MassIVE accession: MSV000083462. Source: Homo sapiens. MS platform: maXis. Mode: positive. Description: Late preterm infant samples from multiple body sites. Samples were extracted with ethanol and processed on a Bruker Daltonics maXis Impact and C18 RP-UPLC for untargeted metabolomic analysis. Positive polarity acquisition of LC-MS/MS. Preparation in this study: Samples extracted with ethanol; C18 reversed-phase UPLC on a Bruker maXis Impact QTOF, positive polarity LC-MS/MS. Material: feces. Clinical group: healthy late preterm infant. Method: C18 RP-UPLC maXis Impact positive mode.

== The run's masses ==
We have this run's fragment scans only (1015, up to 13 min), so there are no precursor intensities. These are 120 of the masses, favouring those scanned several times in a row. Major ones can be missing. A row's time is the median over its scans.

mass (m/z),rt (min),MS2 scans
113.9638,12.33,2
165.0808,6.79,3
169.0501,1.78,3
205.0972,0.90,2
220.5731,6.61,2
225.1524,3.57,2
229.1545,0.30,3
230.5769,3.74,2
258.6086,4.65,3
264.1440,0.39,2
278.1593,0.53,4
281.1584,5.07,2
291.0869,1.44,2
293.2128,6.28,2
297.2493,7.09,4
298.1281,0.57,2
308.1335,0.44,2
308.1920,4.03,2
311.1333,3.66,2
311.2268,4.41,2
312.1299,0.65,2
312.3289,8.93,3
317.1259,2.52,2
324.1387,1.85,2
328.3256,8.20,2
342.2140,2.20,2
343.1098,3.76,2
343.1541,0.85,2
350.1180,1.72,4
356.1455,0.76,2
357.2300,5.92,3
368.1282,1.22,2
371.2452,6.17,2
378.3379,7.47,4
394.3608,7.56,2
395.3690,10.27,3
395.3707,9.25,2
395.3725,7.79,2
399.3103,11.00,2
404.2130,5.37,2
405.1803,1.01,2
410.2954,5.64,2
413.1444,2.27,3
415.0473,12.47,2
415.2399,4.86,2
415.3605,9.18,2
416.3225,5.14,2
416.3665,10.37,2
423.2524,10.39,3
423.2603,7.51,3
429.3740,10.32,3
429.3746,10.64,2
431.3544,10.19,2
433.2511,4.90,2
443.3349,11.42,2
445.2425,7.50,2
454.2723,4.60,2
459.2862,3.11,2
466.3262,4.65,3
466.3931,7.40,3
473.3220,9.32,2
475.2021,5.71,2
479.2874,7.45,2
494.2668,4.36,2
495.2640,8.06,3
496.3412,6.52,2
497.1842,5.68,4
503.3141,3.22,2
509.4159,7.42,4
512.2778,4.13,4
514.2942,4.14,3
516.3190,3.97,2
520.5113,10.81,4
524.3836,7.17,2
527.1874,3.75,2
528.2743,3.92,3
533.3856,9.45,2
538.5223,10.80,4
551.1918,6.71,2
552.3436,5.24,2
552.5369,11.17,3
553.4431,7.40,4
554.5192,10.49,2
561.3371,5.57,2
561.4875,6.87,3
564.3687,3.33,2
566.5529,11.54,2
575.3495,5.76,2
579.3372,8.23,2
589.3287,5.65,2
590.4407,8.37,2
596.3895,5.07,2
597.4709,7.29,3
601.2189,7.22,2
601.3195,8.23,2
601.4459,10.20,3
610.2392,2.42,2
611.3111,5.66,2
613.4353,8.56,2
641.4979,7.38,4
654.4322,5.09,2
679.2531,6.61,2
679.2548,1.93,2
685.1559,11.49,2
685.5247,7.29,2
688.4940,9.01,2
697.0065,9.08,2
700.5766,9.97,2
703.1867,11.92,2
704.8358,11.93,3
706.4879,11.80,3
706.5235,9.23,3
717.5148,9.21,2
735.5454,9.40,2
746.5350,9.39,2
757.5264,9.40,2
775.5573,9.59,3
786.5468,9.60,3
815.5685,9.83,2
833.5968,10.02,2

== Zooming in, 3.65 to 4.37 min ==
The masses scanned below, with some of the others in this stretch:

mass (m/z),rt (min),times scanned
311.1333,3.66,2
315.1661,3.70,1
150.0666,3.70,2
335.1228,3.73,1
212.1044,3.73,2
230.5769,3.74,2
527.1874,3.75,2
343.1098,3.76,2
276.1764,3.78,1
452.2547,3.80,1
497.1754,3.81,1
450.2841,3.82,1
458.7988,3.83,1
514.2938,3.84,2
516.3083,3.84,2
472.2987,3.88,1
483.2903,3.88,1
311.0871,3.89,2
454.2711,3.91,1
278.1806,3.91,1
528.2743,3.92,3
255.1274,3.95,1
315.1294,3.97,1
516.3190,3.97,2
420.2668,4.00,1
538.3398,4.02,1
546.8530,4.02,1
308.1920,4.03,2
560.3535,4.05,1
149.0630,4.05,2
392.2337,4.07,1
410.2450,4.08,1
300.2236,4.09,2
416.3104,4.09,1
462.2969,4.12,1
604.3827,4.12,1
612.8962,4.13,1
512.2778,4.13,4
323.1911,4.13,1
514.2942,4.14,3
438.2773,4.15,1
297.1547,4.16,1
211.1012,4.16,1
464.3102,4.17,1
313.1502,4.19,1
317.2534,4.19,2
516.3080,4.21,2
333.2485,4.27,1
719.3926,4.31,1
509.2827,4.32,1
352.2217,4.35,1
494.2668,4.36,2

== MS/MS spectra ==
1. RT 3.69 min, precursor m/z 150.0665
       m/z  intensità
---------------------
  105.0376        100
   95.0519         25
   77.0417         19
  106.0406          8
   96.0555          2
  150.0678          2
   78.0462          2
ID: Ion C7H8N3O+, likely [M+H]+ of C7H7N3O; structure open. Some main peaks are unassigned, so the spectrum may be mixed.

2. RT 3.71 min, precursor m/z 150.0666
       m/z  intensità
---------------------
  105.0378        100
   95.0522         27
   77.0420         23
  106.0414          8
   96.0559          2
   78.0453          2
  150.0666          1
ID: Ion C7H8N3O+, likely [M+H]+ of C7H7N3O; structure open. Some main peaks are unassigned, so the spectrum may be mixed.

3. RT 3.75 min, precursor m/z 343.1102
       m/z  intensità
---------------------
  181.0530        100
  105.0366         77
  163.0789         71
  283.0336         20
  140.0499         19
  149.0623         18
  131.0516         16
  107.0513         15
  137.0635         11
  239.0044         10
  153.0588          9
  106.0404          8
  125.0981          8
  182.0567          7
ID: Ranked ion formulas (unconfirmed): C18H19N2O3S+ 0.10.

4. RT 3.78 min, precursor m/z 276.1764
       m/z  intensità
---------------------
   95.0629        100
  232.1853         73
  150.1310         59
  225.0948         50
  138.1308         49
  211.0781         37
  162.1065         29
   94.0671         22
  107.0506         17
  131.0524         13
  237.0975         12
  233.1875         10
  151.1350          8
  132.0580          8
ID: Neutral losses: CO2 to 232.1853. Fragments with one fitting formula: 94.0671 C6H8N+.

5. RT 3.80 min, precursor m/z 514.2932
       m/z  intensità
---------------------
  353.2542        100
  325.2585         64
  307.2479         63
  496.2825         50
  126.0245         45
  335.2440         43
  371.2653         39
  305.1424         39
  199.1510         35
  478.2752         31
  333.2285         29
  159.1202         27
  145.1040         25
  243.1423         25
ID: Neutral losses: H2O to 496.2825, 2 H2O to 478.2752. Ranked ion formulas (unconfirmed): C25H44N3O6S+ 0.08.

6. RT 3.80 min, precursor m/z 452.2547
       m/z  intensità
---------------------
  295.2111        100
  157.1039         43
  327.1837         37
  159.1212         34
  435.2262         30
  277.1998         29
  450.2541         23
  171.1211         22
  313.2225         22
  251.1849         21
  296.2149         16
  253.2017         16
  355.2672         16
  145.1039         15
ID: Neutral losses: NH3 to 435.2262.

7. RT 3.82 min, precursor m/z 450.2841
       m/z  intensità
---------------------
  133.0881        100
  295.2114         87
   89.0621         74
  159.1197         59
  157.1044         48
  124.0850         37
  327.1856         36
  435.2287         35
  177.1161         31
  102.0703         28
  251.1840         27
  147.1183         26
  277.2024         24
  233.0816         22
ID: No annotation.

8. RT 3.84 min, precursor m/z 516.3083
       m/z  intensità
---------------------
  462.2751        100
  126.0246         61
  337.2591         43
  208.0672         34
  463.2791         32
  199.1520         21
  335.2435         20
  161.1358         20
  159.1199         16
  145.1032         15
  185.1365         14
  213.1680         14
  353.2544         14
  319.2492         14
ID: The ion is C26H46NO7S+.

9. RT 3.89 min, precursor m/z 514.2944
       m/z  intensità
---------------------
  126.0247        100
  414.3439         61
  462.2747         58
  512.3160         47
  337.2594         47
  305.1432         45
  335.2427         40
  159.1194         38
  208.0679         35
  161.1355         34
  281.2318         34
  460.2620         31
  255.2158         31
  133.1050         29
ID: Neutral losses: 3 H2O to 460.2620.

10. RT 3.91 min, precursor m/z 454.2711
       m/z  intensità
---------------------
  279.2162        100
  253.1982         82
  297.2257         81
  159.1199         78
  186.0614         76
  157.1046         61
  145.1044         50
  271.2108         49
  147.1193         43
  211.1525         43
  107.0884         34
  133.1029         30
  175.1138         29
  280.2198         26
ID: No confident match or formula.

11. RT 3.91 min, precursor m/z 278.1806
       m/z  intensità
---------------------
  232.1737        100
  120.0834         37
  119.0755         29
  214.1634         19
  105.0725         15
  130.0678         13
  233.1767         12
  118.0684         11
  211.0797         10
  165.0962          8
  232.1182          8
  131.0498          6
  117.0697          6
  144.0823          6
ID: Neutral losses: CH2O2 to 232.1737, CH2O2 + H2O to 214.1634. Ranked ion formulas (unconfirmed): C13H28NO3S+ 0.75. The first would be C13H27NO3S as [M+H]+. Assuming C13H28NO3S+: fragment formulas: 232.1737 C12H26NOS+, 214.1634 C12H24NS+, 165.0962 C7H17O2S+, 130.0678 C6H12NS+, 120.0834 C5H14NS+, 118.0684 C5H12NS+, 117.0697 C9H9+, 105.0725 C5H13S+.

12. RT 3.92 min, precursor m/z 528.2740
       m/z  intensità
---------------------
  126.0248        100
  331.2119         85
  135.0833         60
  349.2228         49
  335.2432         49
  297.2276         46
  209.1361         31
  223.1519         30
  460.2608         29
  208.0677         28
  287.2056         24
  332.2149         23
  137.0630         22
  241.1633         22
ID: Not annotated.

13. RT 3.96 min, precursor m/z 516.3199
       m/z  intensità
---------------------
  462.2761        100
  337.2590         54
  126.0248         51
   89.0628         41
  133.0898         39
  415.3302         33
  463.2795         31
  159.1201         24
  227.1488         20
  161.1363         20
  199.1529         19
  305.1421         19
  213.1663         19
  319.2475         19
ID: Tentative composition C26H46NO9+. A better scan would help confirm this.

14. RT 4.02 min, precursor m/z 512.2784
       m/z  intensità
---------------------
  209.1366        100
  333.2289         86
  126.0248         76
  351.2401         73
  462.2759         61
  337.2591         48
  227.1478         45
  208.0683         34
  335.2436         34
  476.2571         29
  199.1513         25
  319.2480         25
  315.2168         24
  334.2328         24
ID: Neutral losses: 2 H2O to 476.2571.

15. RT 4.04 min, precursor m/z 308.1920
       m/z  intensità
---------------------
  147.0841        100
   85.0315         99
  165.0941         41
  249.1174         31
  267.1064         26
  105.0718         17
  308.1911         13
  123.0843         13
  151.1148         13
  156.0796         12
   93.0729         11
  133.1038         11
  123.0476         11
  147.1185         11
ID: Neutral losses: C3H9N to 249.1174.

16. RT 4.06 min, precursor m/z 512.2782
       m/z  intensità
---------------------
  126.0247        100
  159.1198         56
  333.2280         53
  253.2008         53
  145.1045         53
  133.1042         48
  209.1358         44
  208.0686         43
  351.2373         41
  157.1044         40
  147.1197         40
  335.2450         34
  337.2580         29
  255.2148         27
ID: No annotation.

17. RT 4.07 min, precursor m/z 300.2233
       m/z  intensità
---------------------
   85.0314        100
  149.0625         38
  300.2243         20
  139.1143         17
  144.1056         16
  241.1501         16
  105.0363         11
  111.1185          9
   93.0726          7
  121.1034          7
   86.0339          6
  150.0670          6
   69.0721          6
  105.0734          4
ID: Neutral losses: C3H9N to 241.1501. Fragments with one fitting formula: 121.1034 C9H13+, 111.1185 C8H15+.

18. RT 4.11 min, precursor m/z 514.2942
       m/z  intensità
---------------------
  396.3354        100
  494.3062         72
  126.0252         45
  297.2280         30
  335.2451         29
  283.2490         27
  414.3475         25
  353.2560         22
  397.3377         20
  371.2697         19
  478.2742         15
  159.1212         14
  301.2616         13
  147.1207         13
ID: Neutral losses: 2 H2O to 478.2742.

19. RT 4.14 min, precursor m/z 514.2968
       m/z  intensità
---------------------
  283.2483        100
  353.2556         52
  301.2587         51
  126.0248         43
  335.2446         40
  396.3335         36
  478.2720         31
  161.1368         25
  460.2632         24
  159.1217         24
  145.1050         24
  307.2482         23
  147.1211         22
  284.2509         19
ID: Neutral losses: 2 H2O to 478.2720, 3 H2O to 460.2632. Ranked ion formulas (unconfirmed): C25H44N3O6S+ 0.15.

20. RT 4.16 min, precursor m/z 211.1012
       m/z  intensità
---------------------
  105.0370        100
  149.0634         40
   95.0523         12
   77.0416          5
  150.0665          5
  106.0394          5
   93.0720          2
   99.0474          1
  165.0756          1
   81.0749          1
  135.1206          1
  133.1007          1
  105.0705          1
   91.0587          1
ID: Ranked ion formulas (unconfirmed): C8H19O4S+ 0.32.

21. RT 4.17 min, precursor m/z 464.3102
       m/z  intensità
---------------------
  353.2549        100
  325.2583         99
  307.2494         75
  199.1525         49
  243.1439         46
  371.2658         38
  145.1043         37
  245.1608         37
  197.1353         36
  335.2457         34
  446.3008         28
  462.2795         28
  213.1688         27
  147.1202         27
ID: Neutral losses: H2O to 446.3008.

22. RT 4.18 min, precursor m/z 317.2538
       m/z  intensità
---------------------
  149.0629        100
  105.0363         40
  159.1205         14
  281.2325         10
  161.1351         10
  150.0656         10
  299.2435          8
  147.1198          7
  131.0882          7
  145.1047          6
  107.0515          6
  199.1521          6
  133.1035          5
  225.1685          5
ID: Neutral losses: 2 H2O to 281.2325. Ranked ion formulas (unconfirmed): C18H37O2S+ 0.71. The first would be C18H36O2S as [M+H]+. Assuming C18H37O2S+: fragments: 299.2435 C18H35OS+, 281.2325 C18H33S+, 199.1521 C12H23S+, 161.1351 C9H21S+, 159.1205 C9H19S+, 149.0629 C6H13O2S+, 147.1198 C8H19S+, 145.1047 C8H17S+, 131.0882 C7H15S+, 107.0515 C4H11OS+, 105.0363 C4H9OS+.

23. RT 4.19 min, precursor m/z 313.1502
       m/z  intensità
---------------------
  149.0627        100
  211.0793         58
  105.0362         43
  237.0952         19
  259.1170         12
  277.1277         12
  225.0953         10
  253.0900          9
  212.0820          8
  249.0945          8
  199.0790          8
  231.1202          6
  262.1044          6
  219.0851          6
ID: Neutral losses: 2 H2O to 277.1277, 3 H2O to 259.1170. Ranked ion formulas (unconfirmed): C16H25O4S+ 0.15.

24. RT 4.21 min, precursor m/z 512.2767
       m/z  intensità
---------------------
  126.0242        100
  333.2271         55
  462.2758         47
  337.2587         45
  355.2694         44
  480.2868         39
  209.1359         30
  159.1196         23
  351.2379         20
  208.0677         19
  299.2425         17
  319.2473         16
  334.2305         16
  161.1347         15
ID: The ion is C26H42NO7S+.
Peak assignments:
355.2694: C21H39O2S+ (loss of C5H3NO5)
299.2425: C18H35OS+
209.1359: C13H21S+
159.1196: C9H19S+
126.0242: C2H8NO3S+

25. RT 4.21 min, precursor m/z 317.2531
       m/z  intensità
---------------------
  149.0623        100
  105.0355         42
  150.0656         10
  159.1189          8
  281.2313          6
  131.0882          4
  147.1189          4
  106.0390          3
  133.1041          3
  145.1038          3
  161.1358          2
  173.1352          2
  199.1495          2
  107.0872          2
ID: Ranked ion formulas (unconfirmed): C18H37O2S+ 0.29.

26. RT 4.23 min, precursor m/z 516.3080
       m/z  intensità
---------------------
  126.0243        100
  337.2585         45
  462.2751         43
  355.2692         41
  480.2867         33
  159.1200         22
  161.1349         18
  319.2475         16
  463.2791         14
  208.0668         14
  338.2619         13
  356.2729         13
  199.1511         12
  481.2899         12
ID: Likely taurohyocholic acid, CC(CCC(=O)NCCS(=O)(=O)O)C1CCC2C3C(O)C(O)C4CC(O)CCC4(C)C3CCC12C (C26H45NO7S, [M+H]+). Likely class: Steroids and steroid derivatives.
Peak assignments:
355.2692: C21H39O2S+ (loss of C5H7NO5)
208.0668: C7H14NO4S+ (*C(C)CCC(=O)NCCS(=O)(=O)O)
159.1200: C9H19S+
126.0243: C2H8NO3S+
Structure candidates for C26H45NO7S [M+H]+, most likely first:
taurohyocholic acid, CC(CCC(=O)NCCS(=O)(=O)O)C1CCC2C3C(O)C(O)C4CC(O)CCC4(C)C3CCC12C: 74%
not listed: 26%

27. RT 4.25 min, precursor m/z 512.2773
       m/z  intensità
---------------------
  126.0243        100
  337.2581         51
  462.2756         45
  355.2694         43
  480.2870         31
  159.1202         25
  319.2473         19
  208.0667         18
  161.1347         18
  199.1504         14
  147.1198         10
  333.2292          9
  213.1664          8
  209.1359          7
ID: Tentative composition C28H38N3O6+. Another ion of the same compound would help confirm this.

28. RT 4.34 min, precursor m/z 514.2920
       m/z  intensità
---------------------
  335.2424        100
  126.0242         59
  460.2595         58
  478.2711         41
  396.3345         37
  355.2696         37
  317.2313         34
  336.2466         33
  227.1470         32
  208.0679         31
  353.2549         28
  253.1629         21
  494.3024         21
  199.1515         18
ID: [M+H]+ of C26H43NO7S; a weak lead is 7-oxo-taurodeoxycholate, CC(CCC(=O)NCCS(=O)(=O)O)C1CCC2C3C(=O)CC4CC(O)CCC4(C)C3CC(O)C12C or something close to it.
Peak assignments:
355.2696: C21H39O2S+ (loss of C5H5NO5)
227.1470: C13H23OS+
199.1515: C12H23S+
126.0242: C2H8NO3S+
Structure candidates for C26H43NO7S [M+H]+, most likely first:
7-oxo-taurodeoxycholate, CC(CCC(=O)NCCS(=O)(=O)O)C1CCC2C3C(=O)CC4CC(O)CCC4(C)C3CC(O)C12C: 25%
CC(CCC(=O)NCCS(=O)(=O)O)C1CCC23C4C(CC(O)C12C)C1(C)CCC(O)CC1CC43O: 7%
CC(CCC(=O)NCCS(=O)(=O)O)C1CCC2C3C(=O)C(O)C4CC(O)CCC4(C)C3CCC12C (in silico): 3%
not listed: 65%

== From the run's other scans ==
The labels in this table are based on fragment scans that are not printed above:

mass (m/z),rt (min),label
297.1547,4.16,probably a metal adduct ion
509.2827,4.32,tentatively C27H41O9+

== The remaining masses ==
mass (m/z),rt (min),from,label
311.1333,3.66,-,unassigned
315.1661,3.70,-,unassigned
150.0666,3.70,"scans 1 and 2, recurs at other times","probably C7H7N3O [M+H]+ (the spectrum may be mixed) (perhaps background, or a peak's tail)"
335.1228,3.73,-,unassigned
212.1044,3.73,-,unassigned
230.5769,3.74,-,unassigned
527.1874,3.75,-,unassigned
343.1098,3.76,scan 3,unassigned
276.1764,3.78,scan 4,unassigned
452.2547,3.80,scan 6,unassigned
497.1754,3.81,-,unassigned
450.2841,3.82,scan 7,unassigned
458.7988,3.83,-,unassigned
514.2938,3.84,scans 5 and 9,unassigned
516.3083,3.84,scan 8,probably C26H46NO7S+
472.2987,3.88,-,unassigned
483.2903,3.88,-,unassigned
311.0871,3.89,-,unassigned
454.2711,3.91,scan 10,unassigned
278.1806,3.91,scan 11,unassigned
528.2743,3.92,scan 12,unassigned
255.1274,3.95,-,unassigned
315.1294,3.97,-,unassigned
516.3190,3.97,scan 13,tentatively C26H46NO9+
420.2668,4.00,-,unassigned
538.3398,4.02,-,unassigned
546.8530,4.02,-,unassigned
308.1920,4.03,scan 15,unassigned
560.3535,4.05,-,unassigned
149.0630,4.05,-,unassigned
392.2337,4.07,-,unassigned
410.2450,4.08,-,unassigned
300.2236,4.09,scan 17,unassigned
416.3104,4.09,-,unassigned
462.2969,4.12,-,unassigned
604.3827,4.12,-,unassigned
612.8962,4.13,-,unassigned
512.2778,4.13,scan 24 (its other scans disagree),C26H42NO7S+
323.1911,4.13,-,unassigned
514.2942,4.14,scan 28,"tentatively 7-oxo-taurodeoxycholate or an isomer, C26H43NO7S [M+H]+"
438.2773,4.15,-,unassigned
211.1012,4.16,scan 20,unassigned
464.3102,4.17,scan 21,unassigned
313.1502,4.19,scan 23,unassigned
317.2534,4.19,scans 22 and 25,unassigned
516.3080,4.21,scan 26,"likely taurohyocholic acid, C26H45NO7S [M+H]+"
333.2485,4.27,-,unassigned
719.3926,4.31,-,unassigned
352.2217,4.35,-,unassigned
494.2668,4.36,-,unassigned